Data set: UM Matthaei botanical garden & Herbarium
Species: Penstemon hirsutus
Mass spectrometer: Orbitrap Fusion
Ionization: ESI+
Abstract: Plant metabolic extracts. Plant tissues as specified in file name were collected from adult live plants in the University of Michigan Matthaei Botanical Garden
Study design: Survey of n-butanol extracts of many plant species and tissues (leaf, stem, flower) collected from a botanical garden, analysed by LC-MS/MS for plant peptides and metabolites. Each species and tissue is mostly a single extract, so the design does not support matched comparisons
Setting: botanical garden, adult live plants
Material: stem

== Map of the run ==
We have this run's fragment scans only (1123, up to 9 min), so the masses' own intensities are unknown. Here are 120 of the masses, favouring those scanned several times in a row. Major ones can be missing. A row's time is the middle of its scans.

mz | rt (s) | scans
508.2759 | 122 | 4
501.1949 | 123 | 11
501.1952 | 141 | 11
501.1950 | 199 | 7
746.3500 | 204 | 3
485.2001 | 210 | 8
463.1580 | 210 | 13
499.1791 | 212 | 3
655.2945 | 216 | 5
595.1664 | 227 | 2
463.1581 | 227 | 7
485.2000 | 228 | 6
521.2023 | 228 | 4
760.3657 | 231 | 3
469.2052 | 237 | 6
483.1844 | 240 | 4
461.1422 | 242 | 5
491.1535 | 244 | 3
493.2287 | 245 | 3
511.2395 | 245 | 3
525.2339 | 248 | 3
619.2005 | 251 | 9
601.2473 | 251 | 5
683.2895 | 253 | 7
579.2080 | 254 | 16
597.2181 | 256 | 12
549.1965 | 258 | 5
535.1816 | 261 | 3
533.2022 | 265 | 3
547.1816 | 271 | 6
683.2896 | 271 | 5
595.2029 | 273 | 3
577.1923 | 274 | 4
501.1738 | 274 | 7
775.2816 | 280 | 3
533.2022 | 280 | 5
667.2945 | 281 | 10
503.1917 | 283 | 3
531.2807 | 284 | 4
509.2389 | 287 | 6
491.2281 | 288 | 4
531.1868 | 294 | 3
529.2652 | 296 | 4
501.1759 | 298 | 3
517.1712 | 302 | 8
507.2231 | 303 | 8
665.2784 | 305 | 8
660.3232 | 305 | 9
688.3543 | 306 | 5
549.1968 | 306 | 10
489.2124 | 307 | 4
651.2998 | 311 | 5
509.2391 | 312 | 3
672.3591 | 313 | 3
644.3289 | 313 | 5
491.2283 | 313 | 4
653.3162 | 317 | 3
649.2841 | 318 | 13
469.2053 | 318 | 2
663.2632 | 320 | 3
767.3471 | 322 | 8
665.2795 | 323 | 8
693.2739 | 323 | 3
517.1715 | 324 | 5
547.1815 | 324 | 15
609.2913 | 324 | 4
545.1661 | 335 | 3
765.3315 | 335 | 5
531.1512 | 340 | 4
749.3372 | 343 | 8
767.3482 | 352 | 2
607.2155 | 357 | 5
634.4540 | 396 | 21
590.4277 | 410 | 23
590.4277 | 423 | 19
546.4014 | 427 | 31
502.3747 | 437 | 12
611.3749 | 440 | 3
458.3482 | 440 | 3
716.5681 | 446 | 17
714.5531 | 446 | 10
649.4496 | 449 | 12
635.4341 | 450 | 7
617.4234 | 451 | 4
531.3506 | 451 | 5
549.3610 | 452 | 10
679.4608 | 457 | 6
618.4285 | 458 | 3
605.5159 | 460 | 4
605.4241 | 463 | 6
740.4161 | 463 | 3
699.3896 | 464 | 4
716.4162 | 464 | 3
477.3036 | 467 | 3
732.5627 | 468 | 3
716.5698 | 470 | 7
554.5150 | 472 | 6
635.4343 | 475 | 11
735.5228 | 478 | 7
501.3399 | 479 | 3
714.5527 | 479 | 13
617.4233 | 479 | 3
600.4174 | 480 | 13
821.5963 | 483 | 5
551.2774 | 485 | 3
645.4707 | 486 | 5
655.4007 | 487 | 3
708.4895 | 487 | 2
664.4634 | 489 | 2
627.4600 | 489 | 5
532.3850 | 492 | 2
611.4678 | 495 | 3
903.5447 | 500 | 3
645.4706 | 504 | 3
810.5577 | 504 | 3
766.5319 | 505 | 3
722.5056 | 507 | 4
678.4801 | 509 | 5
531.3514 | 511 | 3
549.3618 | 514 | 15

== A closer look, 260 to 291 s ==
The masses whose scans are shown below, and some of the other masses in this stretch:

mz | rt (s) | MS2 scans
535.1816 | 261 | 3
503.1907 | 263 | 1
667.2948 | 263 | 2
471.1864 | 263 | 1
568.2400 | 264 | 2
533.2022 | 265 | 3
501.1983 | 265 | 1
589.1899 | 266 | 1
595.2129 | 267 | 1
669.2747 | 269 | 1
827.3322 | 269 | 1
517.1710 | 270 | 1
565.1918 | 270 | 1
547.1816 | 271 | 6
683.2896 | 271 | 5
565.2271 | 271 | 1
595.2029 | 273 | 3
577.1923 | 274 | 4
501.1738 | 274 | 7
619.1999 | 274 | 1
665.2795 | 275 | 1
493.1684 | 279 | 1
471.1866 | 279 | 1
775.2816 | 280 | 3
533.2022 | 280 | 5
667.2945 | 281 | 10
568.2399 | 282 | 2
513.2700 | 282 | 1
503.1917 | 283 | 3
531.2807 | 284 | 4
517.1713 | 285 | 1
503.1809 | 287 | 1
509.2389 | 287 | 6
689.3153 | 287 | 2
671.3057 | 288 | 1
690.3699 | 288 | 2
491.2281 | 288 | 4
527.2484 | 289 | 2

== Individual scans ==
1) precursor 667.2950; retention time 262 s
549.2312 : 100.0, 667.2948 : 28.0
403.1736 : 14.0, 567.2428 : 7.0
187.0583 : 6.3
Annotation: C31H48NaO14+; most likely C31H48O14 as [M+Na]+. No structure assigned. (p = 0.81).
Peaks:
- 667.2948: precursor
- 187.0583: C6H12NaO5+

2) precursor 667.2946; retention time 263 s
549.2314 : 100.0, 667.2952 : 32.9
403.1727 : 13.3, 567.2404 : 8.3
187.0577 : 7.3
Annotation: C31H48NaO14+; most likely C31H48O14 as [M+Na]+. No structure assigned. (p = 0.80).
Peaks:
- 667.2952: precursor
- 567.2404: C26H40NaO12+
- 403.1727: C20H28NaO7+
- 187.0577: C6H12NaO5+

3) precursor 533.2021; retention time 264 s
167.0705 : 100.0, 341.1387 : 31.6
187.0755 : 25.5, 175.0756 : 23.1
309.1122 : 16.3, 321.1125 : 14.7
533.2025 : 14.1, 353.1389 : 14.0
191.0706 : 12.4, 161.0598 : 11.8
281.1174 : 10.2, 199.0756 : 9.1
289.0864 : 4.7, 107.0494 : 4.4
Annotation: [M+H-H2O]+ of C27H34O12; a weak lead is COc1cc(C2Oc3c(OC)cc(C=CCO)cc3C2COC2OC(CO)C(O)C(O)C2O)cc(OC)c1O or something close to it. (p = 0.52). Class: 2-arylbenzofuran flavonoids.
Peaks:
- 533.2025: precursor
- 353.1389: C21H21O5+
- 341.1387: C20H21O5+
- 321.1125: C20H17O4+
- 309.1122: C19H17O4+
- 289.0864: C19H13O3+
- 281.1174: C18H17O3+
- 199.0756: C13H11O2+
- 191.0706: C11H11O3+
- 187.0755: C12H11O2+
- 175.0756: C11H11O2+
- 167.0705: C9H11O3+
- 161.0598: C10H9O2+
- 107.0494: C7H7O+

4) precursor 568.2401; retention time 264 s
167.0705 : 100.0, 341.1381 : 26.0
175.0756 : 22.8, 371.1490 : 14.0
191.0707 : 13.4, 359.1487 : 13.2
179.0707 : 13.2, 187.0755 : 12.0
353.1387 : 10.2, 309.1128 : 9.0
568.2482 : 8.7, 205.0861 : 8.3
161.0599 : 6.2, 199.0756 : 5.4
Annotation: Comes out with scan 3, and together they fit one molecule, C27H34O12, as [M+H-H2O]+ there and [M+NH4]+ here. Without that clue: [M+NH4]+ of C27H34O12; a weak lead is Scorzonoside, COc1cc(C2Oc3c(OC)cc(C=CCO)cc3C2CO)cc(OC)c1OC1OC(CO)C(O)C(O)C1O or something close to it. (p = 0.52). Class: 2-arylbenzofuran flavonoids.
Peaks:
- 371.1490: C21H23O6+
- 359.1487: C20H23O6+
- 341.1381: C20H21O5+
- 309.1128: C19H17O4+
- 205.0861: C12H13O3+
- 199.0756: C13H11O2+
- 191.0707: C11H11O3+
- 187.0755: C12H11O2+
- 179.0707: C10H11O3+
- 175.0756: C11H11O2+
- 167.0705: C9H11O3+
- 161.0599: C10H9O2+
Chance of each structure for C27H34O12 [M+NH4]+:
- Scorzonoside, COc1cc(C2Oc3c(OC)cc(C=CCO)cc3C2CO)cc(OC)c1OC1OC(CO)C(O)C(O)C1O, p=0.13
- COc1cc(C2Oc3c(OC)cc(C=CCO)cc3C2COC2OC(CO)C(O)C(O)C2O)cc(OC)c1O, p=0.04
- other, p=0.83

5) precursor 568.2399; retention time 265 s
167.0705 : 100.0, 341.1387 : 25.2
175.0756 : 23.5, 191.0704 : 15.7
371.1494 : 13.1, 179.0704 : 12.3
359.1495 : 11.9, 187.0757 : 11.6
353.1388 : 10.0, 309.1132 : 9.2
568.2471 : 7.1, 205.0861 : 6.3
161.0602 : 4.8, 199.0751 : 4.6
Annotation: Appears at about the same time as scan 3, and the two masses fit one molecule, C27H34O12, as [M+H-H2O]+ there and [M+NH4]+ here. Without that clue: [M+NH4]+ of C27H34O12; a weak lead is Scorzonoside, COc1cc(C2Oc3c(OC)cc(C=CCO)cc3C2CO)cc(OC)c1OC1OC(CO)C(O)C(O)C1O or something close to it. (p = 0.52). Class: 2-arylbenzofuran flavonoids.
Peaks:
- 371.1494: C21H23O6+
- 359.1495: C20H23O6+
- 341.1387: C20H21O5+
- 309.1132: C19H17O4+
- 205.0861: C12H13O3+
- 199.0751: C13H11O2+
- 191.0704: C11H11O3+
- 187.0757: C12H11O2+
- 179.0704: C10H11O3+
- 175.0756: C11H11O2+
- 167.0705: C9H11O3+
- 161.0602: C10H9O2+
Chance of each structure for C27H34O12 [M+NH4]+:
- Scorzonoside, COc1cc(C2Oc3c(OC)cc(C=CCO)cc3C2CO)cc(OC)c1OC1OC(CO)C(O)C(O)C1O, p=0.13
- COc1cc(C2Oc3c(OC)cc(C=CCO)cc3C2COC2OC(CO)C(O)C(O)C2O)cc(OC)c1O, p=0.04
- other, p=0.83

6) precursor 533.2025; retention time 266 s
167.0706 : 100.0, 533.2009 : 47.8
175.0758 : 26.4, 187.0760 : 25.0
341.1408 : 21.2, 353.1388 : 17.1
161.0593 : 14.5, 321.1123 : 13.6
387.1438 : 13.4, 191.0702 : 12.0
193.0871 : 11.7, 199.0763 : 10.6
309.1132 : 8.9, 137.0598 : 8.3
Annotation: [M+H-H2O]+ of C27H34O12; a weak lead is COc1cc(C2Oc3c(OC)cc(C=CCO)cc3C2COC2OC(CO)C(O)C(O)C2O)cc(OC)c1O or something close to it. (p = 0.51). Class: 2-arylbenzofuran flavonoids.
Peaks:
- 533.2009: precursor
- 387.1438: C21H23O7+
- 353.1388: C21H21O5+
- 321.1123: C20H17O4+
- 309.1132: C19H17O4+
- 199.0763: C13H11O2+
- 193.0871: C11H13O3+
- 191.0702: C11H11O3+
- 187.0760: C12H11O2+
- 175.0758: C11H11O2+
- 167.0706: C9H11O3+
- 161.0593: C10H9O2+
- 137.0598: C8H9O2+

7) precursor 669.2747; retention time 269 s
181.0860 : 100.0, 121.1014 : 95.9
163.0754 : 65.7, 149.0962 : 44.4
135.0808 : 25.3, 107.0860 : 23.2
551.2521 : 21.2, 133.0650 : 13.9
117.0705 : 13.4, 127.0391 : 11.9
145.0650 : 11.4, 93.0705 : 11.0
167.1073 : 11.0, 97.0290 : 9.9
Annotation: Ion formula C32H45O15+; adduct and structure open. (p = 0.99).
Peaks:
- 551.2521: C28H39O11+
- 181.0860: C10H13O3+
- 167.1073: C10H15O2+
- 163.0754: C10H11O2+
- 149.0962: C10H13O+
- 145.0650: C10H9O+
- 135.0808: C9H11O+
- 133.0650: C9H9O+
- 127.0391: C6H7O3+
- 121.1014: C9H13+
- 117.0705: C9H9+
- 107.0860: C8H11+
- 97.0290: C5H5O2+
- 93.0705: C7H9+

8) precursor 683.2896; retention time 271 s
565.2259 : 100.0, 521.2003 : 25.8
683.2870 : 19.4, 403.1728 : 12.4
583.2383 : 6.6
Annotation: Tentative composition C31H48NaO15+. This ion alone may not settle the call. (p = 0.83).
Peaks:
- 683.2870: precursor
- 521.2003: C24H34NaO11+
- 403.1728: C20H28NaO7+

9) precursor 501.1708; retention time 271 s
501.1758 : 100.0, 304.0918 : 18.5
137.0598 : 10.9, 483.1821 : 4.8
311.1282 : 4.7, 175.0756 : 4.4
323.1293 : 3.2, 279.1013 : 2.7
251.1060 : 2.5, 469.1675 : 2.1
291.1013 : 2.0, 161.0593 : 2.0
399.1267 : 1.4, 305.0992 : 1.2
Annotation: Ranked ion formulas (unconfirmed): C21H29N2O12+ 0.45. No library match.

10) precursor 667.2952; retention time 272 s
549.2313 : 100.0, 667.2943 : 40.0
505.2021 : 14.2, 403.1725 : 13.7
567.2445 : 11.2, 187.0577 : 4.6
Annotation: C31H48NaO14+; most likely C31H48O14 as [M+Na]+. No structure assigned. (p = 0.80).
Peaks:
- 667.2943: precursor
- 403.1725: C20H28NaO7+
- 187.0577: C6H12NaO5+

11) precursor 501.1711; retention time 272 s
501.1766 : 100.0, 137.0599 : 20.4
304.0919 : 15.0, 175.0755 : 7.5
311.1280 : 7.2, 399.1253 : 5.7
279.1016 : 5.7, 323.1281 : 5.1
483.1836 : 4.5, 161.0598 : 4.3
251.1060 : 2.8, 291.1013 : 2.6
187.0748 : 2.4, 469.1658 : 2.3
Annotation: Ranked ion formulas (unconfirmed): C21H29N2O12+ 0.63. Under C21H29N2O12+: fragments: 399.1253 C13H23N2O12+, 323.1281 C20H19O4+, 311.1280 C19H19O4+, 291.1013 C19H15O3+, 279.1016 C18H15O3+, 251.1060 C17H15O2+, 187.0748 C12H11O2+, 175.0755 C11H11O2+, 161.0598 C10H9O2+, 137.0599 C8H9O2+. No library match.

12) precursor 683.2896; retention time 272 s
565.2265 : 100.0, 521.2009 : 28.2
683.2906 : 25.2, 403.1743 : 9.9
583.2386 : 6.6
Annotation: Tentative composition C31H48NaO15+. This ion alone may not settle the call. (p = 0.76).
Peaks:
- 683.2906: precursor
- 521.2009: C24H34NaO11+

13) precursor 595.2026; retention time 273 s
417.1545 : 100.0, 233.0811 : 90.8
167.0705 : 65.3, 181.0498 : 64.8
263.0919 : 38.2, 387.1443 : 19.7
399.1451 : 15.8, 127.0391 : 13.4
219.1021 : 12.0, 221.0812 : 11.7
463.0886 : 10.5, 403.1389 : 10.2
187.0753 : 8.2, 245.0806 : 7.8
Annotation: C28H35O14+; most likely C28H34O14 as [M+H]+. No structure assigned. (p = 0.95).
Peaks:
- 463.0886: C21H19O12+
- 417.1545: C22H25O8+
- 403.1389: C21H23O8+
- 399.1451: C22H23O7+
- 387.1443: C21H23O7+
- 263.0919: C14H15O5+
- 245.0806: C14H13O4+
- 233.0811: C13H13O4+
- 221.0812: C12H13O4+
- 219.1021: C13H15O3+
- 187.0753: C12H11O2+
- 181.0498: C9H9O4+
- 167.0705: C9H11O3+
- 127.0391: C6H7O3+

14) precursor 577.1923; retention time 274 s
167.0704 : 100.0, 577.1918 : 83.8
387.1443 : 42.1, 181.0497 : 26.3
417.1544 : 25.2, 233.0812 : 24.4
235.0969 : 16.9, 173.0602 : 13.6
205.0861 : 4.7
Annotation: Elutes with scan 13, and together they fit one molecule, C28H34O14, as [M+H]+ there and [M+H-H2O]+ here. That would make the ion C28H33O13+.
Peaks:
- 577.1918: precursor
- 417.1544: C22H25O8+
- 387.1443: C21H23O7+
- 235.0969: C13H15O4+
- 233.0812: C13H13O4+
- 205.0861: C12H13O3+
- 181.0497: C9H9O4+
- 173.0602: C11H9O2+
- 167.0704: C9H11O3+

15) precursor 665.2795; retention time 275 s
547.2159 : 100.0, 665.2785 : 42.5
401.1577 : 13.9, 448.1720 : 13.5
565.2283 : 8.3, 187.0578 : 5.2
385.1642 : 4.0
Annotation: C31H46NaO14+; most likely C31H46O14 as [M+Na]+. No structure assigned. (p = 0.94). Class: Prenol lipids.
Peaks:
- 665.2785: precursor
- 401.1577: C20H26NaO7+
- 187.0578: C6H12NaO5+

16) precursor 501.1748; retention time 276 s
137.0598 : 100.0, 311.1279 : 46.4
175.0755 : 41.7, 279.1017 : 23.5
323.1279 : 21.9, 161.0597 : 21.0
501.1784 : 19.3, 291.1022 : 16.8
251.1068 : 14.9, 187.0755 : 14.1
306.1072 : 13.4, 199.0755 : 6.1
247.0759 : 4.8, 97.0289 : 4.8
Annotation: Ion formula C26H29O10+; adduct and structure open. (p = 0.93).
Peaks:
- 501.1784: precursor
- 323.1279: C20H19O4+
- 311.1279: C19H19O4+
- 291.1022: C19H15O3+
- 279.1017: C18H15O3+
- 251.1068: C17H15O2+
- 247.0759: C17H11O2+
- 199.0755: C13H11O2+
- 187.0755: C12H11O2+
- 175.0755: C11H11O2+
- 161.0597: C10H9O2+
- 137.0598: C8H9O2+
- 97.0289: C5H5O2+

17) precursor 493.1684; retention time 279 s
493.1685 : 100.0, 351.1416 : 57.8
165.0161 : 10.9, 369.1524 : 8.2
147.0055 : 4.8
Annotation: Tentative composition C22H30NaO11+. (p = 0.77).
Peaks:
- 493.1685: precursor
- 369.1524: C16H26NaO8+
- 351.1416: C16H24NaO7+
- 165.0161: C6H6NaO4+
- 147.0055: C6H4NaO3+

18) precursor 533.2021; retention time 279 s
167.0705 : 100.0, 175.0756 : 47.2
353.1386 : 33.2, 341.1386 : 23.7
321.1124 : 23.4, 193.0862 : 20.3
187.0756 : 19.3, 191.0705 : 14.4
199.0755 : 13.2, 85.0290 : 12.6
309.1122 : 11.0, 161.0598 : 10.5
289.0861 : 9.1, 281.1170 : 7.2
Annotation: [M+H-H2O]+ of C27H34O12; a weak lead is COc1cc(C2Oc3c(OC)cc(C=CCO)cc3C2COC2OC(CO)C(O)C(O)C2O)cc(OC)c1O or something close to it. (p = 0.52). Class: 2-arylbenzofuran flavonoids.
Peaks:
- 353.1386: C21H21O5+
- 341.1386: C20H21O5+
- 321.1124: C20H17O4+
- 309.1122: C19H17O4+
- 289.0861: C19H13O3+
- 281.1170: C18H17O3+
- 199.0755: C13H11O2+
- 193.0862: C11H13O3+
- 191.0705: C11H11O3+
- 187.0756: C12H11O2+
- 175.0756: C11H11O2+
- 167.0705: C9H11O3+
- 161.0598: C10H9O2+
- 85.0290: C4H5O2+

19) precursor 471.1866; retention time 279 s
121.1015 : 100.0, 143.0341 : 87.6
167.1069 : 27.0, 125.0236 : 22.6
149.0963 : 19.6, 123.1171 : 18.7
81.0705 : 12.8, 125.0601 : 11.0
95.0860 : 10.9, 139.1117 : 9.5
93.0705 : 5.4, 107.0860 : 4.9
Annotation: C22H31O11+; most likely C22H30O11 as [M+H]+. No structure assigned. (p = 0.90).
Peaks:
- 167.1069: C10H15O2+
- 149.0963: C10H13O+
- 143.0341: C6H7O4+
- 139.1117: C9H15O+
- 125.0601: C7H9O2+
- 125.0236: C6H5O3+
- 123.1171: C9H15+
- 121.1015: C9H13+
- 107.0860: C8H11+
- 95.0860: C7H11+
- 93.0705: C7H9+
- 81.0705: C6H9+
Chance of each structure for C22H30O11 [M+H]+:
- C=CC(C)(O)CCC=C(C)C(=O)OCC1OC(Oc2c(CO)occc2=O)C(O)C(O)C1O (in silico), p=0.06
- CC(C)(O)C1CC=C(C(=O)OCC2OC(Oc3c(CO)occc3=O)C(O)C(O)C2O)CC1 (in silico), p=0.05
- other, p=0.89

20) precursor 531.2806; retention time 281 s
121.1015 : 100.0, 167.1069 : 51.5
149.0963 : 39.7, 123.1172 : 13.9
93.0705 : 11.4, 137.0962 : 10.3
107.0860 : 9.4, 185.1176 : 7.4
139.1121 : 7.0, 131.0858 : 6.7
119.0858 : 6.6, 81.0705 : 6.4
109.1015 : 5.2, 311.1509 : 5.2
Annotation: Ion formula C26H43O11+; adduct and structure open. (p = 0.99).
Peaks:
- 185.1176: C10H17O3+
- 167.1069: C10H15O2+
- 149.0963: C10H13O+
- 139.1121: C9H15O+
- 137.0962: C9H13O+
- 131.0858: C10H11+
- 123.1172: C9H15+
- 121.1015: C9H13+
- 119.0858: C9H11+
- 109.1015: C8H13+
- 107.0860: C8H11+
- 93.0705: C7H9+
- 81.0705: C6H9+

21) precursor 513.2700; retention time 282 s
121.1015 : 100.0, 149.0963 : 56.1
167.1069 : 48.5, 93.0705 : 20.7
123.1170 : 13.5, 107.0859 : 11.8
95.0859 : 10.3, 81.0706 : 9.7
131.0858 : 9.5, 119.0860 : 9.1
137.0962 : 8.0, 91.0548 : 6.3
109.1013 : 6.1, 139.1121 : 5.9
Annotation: Ion formula C26H41O10+; adduct and structure open. (p = 1.00).
Peaks:
- 167.1069: C10H15O2+
- 149.0963: C10H13O+
- 139.1121: C9H15O+
- 137.0962: C9H13O+
- 131.0858: C10H11+
- 123.1170: C9H15+
- 121.1015: C9H13+
- 119.0860: C9H11+
- 109.1013: C8H13+
- 107.0859: C8H11+
- 95.0859: C7H11+
- 93.0705: C7H9+
- 91.0548: C7H7+
- 81.0706: C6H9+

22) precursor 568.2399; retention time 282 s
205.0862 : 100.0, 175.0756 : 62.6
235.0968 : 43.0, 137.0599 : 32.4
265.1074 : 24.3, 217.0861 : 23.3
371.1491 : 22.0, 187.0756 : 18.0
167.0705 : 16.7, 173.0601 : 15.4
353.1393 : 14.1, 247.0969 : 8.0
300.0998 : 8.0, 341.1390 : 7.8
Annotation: Elutes with scan 18, and the two masses fit one molecule, C27H34O12, as [M+H-H2O]+ there and [M+NH4]+ here. Without that clue: [M+NH4]+ of C27H34O12; a weak lead is Isoeucommin A, COc1cc(C2OCC3C(c4cc(OC)c(O)c(OC)c4)OCC23)ccc1OC1OC(CO)C(O)C(O)C1O or something close to it. (p = 0.52). Class: Lignan glycosides.
Peaks:
- 371.1491: C21H23O6+
- 341.1390: C20H21O5+
- 265.1074: C14H17O5+
- 247.0969: C14H15O4+
- 235.0968: C13H15O4+
- 217.0861: C13H13O3+
- 205.0862: C12H13O3+
- 187.0756: C12H11O2+
- 175.0756: C11H11O2+
- 173.0601: C11H9O2+
- 167.0705: C9H11O3+
- 137.0599: C8H9O2+
Chance of each structure for C27H34O12 [M+NH4]+:
- Isoeucommin A, COc1cc(C2OCC3C(c4cc(OC)c(O)c(OC)c4)OCC23)ccc1OC1OC(CO)C(O)C(O)C1O, p=0.26
- Eucommin A, COc1cc(C2OCC3C(c4cc(OC)c(OC5OC(CO)C(O)C(O)C5O)c(OC)c4)OCC23)ccc1O, p=0.11
- other, p=0.63

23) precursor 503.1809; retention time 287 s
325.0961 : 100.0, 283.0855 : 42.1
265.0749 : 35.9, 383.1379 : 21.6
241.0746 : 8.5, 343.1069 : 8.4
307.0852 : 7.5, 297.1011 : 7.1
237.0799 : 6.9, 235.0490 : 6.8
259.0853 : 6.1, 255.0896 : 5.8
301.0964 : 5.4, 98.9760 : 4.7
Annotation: Ranked ion formulas (unconfirmed): C20H31N4O9S+ 0.11. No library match.

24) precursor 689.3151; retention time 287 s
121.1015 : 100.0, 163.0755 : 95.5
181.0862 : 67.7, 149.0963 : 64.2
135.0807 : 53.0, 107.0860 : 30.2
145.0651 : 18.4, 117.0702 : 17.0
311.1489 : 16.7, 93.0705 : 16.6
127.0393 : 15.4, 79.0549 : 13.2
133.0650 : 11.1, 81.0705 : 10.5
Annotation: Ion formula C36H49O13+; adduct and structure open. (p = 0.95).
Peaks:
- 311.1489: C16H23O6+
- 181.0862: C10H13O3+
- 163.0755: C10H11O2+
- 149.0963: C10H13O+
- 145.0651: C10H9O+
- 135.0807: C9H11O+
- 133.0650: C9H9O+
- 127.0393: C6H7O3+
- 121.1015: C9H13+
- 117.0702: C9H9+
- 107.0860: C8H11+
- 93.0705: C7H9+
- 81.0705: C6H9+
- 79.0549: C6H7+

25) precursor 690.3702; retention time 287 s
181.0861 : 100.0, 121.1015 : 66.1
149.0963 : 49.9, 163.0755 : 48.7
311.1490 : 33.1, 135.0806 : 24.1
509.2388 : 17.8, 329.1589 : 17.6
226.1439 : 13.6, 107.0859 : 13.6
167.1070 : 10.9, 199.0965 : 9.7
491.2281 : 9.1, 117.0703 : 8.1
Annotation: Fragments with one fitting formula: 149.0963 C10H13O+, 135.0806 C9H11O+, 121.1015 C9H13+, 117.0703 C9H9+, 107.0859 C8H11+. No formula scored well. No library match.

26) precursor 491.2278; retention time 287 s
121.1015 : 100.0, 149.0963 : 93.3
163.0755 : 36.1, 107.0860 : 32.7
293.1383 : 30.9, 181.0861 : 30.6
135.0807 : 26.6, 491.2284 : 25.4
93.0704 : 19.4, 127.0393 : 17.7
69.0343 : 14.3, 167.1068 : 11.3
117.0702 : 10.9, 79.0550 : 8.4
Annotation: Ion formula C26H35O9+; adduct and structure open. (p = 0.91).
Peaks:
- 491.2284: precursor
- 293.1383: C16H21O5+
- 181.0861: C10H13O3+
- 167.1068: C10H15O2+
- 163.0755: C10H11O2+
- 149.0963: C10H13O+
- 135.0807: C9H11O+
- 127.0393: C6H7O3+
- 121.1015: C9H13+
- 117.0702: C9H9+
- 107.0860: C8H11+
- 93.0704: C7H9+
- 79.0550: C6H7+
- 69.0343: C4H5O+

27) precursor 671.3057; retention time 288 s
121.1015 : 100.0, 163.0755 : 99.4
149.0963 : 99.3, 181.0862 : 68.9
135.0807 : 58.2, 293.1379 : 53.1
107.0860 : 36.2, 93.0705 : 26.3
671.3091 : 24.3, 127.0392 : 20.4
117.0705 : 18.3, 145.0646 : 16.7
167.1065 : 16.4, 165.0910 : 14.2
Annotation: Tentative composition C36H47O12+. (p = 0.84).
Peaks:
- 671.3091: precursor
- 293.1379: C16H21O5+
- 181.0862: C10H13O3+
- 167.1065: C10H15O2+
- 165.0910: C10H13O2+
- 163.0755: C10H11O2+
- 149.0963: C10H13O+
- 145.0646: C10H9O+
- 135.0807: C9H11O+
- 127.0392: C6H7O3+
- 121.1015: C9H13+
- 117.0705: C9H9+
- 107.0860: C8H11+
- 93.0705: C7H9+

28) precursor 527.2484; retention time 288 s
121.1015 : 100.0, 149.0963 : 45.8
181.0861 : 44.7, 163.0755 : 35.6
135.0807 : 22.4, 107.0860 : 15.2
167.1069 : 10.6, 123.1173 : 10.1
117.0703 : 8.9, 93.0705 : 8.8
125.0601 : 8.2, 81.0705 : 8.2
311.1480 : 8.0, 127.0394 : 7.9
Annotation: C26H39O11+; most likely C26H38O11 as [M+H]+. No structure assigned. (p = 0.71). Class: Prenol lipids.
Peaks:
- 311.1480: C16H23O6+
- 181.0861: C10H13O3+
- 167.1069: C10H15O2+
- 163.0755: C10H11O2+
- 149.0963: C10H13O+
- 135.0807: C9H11O+
- 127.0394: C6H7O3+
- 125.0601: C7H9O2+
- 123.1173: C9H15+
- 121.1015: C9H13+
- 117.0703: C9H9+
- 107.0860: C8H11+
- 93.0705: C7H9+
- 81.0705: C6H9+

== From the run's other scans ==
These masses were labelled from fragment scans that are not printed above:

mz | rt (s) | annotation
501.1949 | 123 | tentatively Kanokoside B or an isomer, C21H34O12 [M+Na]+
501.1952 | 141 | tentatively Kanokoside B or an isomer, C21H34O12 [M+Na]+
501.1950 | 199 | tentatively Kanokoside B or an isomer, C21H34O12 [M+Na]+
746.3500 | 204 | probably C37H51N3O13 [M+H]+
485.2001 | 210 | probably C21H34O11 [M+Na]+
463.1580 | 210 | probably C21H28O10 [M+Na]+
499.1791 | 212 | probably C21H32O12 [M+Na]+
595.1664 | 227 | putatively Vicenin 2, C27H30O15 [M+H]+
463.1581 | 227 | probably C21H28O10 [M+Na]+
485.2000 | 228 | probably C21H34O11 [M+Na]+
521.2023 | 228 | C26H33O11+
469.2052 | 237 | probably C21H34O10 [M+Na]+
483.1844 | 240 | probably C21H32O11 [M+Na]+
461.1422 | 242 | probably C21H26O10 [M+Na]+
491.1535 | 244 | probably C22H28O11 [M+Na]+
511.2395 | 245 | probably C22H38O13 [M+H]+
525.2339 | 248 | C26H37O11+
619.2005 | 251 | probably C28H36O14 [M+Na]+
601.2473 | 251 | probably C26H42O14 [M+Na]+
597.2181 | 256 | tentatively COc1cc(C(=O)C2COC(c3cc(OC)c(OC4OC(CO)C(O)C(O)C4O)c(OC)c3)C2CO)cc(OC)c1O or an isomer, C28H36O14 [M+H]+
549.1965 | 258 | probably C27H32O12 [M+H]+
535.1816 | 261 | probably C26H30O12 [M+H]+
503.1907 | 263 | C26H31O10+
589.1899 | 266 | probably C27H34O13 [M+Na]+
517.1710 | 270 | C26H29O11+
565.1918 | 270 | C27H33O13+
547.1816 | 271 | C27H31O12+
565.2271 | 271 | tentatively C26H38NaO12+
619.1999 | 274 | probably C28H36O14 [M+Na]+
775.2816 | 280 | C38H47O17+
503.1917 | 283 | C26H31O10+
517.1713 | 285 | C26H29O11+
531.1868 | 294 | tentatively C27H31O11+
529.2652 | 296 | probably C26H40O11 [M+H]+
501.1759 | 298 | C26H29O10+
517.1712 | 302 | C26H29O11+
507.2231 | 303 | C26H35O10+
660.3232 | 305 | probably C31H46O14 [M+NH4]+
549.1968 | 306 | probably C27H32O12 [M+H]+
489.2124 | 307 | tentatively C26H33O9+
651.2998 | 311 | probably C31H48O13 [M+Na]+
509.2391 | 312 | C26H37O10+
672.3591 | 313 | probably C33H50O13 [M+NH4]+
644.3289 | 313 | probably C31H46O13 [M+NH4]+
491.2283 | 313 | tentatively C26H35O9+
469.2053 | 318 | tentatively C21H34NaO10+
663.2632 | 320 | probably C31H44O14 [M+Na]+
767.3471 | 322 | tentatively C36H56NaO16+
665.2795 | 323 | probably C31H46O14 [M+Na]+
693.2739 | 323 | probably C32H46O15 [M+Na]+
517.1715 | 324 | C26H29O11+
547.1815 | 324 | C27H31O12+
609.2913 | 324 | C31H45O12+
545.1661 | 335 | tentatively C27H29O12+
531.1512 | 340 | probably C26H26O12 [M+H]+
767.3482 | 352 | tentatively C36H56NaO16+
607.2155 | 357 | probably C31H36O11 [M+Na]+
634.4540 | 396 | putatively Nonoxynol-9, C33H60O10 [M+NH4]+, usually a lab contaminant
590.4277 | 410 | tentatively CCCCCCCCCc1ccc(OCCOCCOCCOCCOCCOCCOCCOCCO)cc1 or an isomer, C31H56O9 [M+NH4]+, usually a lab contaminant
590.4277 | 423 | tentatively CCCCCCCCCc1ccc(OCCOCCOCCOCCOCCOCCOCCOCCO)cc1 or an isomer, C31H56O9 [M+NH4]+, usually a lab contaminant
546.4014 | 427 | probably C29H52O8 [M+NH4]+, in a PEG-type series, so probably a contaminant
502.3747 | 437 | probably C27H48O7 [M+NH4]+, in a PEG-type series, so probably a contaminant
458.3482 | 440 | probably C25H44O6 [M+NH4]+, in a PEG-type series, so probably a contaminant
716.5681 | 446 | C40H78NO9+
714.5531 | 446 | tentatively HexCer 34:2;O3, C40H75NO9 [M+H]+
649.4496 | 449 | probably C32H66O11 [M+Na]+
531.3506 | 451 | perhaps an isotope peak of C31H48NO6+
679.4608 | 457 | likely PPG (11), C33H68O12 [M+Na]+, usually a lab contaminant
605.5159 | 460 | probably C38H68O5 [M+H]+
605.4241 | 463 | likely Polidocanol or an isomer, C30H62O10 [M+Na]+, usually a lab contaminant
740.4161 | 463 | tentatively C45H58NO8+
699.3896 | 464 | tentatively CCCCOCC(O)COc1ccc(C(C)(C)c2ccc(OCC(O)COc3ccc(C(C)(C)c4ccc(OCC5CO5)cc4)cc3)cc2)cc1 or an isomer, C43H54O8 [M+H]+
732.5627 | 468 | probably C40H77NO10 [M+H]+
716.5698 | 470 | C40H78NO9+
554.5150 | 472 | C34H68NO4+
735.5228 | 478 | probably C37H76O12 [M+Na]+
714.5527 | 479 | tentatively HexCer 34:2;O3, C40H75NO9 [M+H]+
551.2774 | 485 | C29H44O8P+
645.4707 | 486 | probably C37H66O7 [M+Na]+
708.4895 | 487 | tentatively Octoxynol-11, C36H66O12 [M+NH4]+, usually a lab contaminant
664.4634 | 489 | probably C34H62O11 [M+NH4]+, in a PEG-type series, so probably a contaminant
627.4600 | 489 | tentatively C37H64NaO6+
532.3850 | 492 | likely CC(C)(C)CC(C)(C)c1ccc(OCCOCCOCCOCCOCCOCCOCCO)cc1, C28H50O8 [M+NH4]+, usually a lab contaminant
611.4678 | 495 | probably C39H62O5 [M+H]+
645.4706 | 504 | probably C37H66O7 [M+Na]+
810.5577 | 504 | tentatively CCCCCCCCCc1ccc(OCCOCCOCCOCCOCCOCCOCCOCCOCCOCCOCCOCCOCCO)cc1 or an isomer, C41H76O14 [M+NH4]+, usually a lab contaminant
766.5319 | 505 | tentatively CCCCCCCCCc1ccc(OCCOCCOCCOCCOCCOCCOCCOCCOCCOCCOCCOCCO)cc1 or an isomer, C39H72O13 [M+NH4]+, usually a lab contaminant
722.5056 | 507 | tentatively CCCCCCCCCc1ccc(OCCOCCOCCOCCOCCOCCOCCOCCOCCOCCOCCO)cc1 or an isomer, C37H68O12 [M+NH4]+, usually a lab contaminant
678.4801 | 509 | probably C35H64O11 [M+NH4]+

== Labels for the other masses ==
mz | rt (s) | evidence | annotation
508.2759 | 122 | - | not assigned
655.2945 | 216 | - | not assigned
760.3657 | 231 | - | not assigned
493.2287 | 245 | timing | probably [M+H-H2O]+ of the molecule that gives 511.2395 (C22H38O13)
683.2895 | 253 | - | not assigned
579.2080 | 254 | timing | probably [M+H-H2O]+ of the molecule that gives 597.2181 (C28H36O14)
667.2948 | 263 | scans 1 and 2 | probably C31H48O14 [M+Na]+
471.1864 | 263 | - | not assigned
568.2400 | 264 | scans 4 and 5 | tentatively Scorzonoside or an isomer, C27H34O12 [M+NH4]+
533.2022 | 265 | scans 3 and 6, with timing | tentatively COc1cc(C2Oc3c(OC)cc(C=CCO)cc3C2COC2OC(CO)C(O)C(O)C2O)cc(OC)c1O or an isomer, C27H34O12 [M+H-H2O]+, though it may just be [M+H-H2O]+ of the molecule that gives 568.2400 (tentatively Scorzonoside or an isomer)
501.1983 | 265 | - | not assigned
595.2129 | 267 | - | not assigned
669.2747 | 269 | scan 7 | C32H45O15+
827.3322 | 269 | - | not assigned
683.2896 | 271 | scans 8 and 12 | tentatively C31H48NaO15+
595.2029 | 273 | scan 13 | probably C28H34O14 [M+H]+
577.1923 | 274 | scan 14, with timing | probably [M+H-H2O]+ of the molecule that gives 595.2029 (C28H34O14)
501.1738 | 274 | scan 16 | C26H29O10+
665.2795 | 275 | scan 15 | probably C31H46O14 [M+Na]+
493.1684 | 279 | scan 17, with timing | probably [M+Na]+ of the molecule that gives 471.1866 (C22H30O11)
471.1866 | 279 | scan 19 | probably C22H30O11 [M+H]+
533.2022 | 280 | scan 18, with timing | tentatively COc1cc(C2Oc3c(OC)cc(C=CCO)cc3C2COC2OC(CO)C(O)C(O)C2O)cc(OC)c1O or an isomer, C27H34O12 [M+H-H2O]+, though it may just be [M+H-H2O]+ of the molecule that gives 568.2399 (tentatively Isoeucommin A or an isomer)
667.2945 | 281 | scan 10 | probably C31H48O14 [M+Na]+
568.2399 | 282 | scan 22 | tentatively Isoeucommin A or an isomer, C27H34O12 [M+NH4]+
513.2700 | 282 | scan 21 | C26H41O10+
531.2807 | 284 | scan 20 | C26H43O11+
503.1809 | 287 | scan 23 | not assigned
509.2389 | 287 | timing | probably [M+H-H2O]+ of the molecule that gives 527.2484 (C26H38O11)
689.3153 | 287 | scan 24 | C36H49O13+
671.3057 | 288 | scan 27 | tentatively C36H47O12+
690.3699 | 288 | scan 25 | not assigned
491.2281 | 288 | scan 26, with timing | probably [M+H-2H2O]+ of the molecule that gives 527.2484 (C26H38O11)
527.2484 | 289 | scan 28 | probably C26H38O11 [M+H]+
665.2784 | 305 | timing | probably [M+Na]+ of the molecule that gives 660.3232 (C31H46O14)
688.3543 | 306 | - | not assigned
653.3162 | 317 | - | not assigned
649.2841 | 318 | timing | probably [M+Na]+ of the molecule that gives 644.3289 (C31H46O13)
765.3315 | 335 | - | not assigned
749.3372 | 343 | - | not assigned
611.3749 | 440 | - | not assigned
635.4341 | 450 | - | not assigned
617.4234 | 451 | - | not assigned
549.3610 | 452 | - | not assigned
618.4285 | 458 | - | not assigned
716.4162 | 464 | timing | probably [M+NH4]+ of the molecule that gives 699.3896 (C43H54O8)
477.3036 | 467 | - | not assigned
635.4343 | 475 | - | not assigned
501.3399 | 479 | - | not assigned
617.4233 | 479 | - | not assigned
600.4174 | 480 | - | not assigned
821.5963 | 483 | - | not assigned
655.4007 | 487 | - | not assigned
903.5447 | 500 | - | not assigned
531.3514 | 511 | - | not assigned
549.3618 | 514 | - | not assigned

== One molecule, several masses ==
- At 245 s, 2 masses probably come from one molecule, C22H38O13: 511.2395 [M+H]+ and 493.2287 [M+H-H2O]+.
- At 256 s, 2 masses probably come from one molecule, tentatively COc1cc(C(=O)C2COC(c3cc(OC)c(OC4OC(CO)C(O)C(O)C4O)c(OC)c3)C2CO)cc(OC)c1O or an isomer (C28H36O14): 597.2181 [M+H]+ and 579.2080 [M+H-H2O]+.
- At 273 s, 2 masses probably come from one molecule, C28H34O14: 595.2029 [M+H]+ and 577.1923 [M+H-H2O]+.
- At 279 s, 2 masses probably come from one molecule, C22H30O11: 471.1866 [M+H]+ and 493.1684 [M+Na]+.
- At 289 s, 3 masses probably come from one molecule, C26H38O11: 527.2484 [M+H]+, 509.2389 [M+H-H2O]+ and 491.2281 [M+H-2H2O]+.
- At 305 s, 2 masses probably come from one molecule, C31H46O14: 660.3232 [M+NH4]+ and 665.2784 [M+Na]+.
- At 313 s, 2 masses probably come from one molecule, C31H46O13: 644.3289 [M+NH4]+ and 649.2841 [M+Na]+.
- At 464 s, 2 masses probably come from one molecule, tentatively CCCCOCC(O)COc1ccc(C(C)(C)c2ccc(OCC(O)COc3ccc(C(C)(C)c4ccc(OCC5CO5)cc4)cc3)cc2)cc1 or an isomer (C43H54O8): 699.3896 [M+H]+ and 716.4162 [M+NH4]+.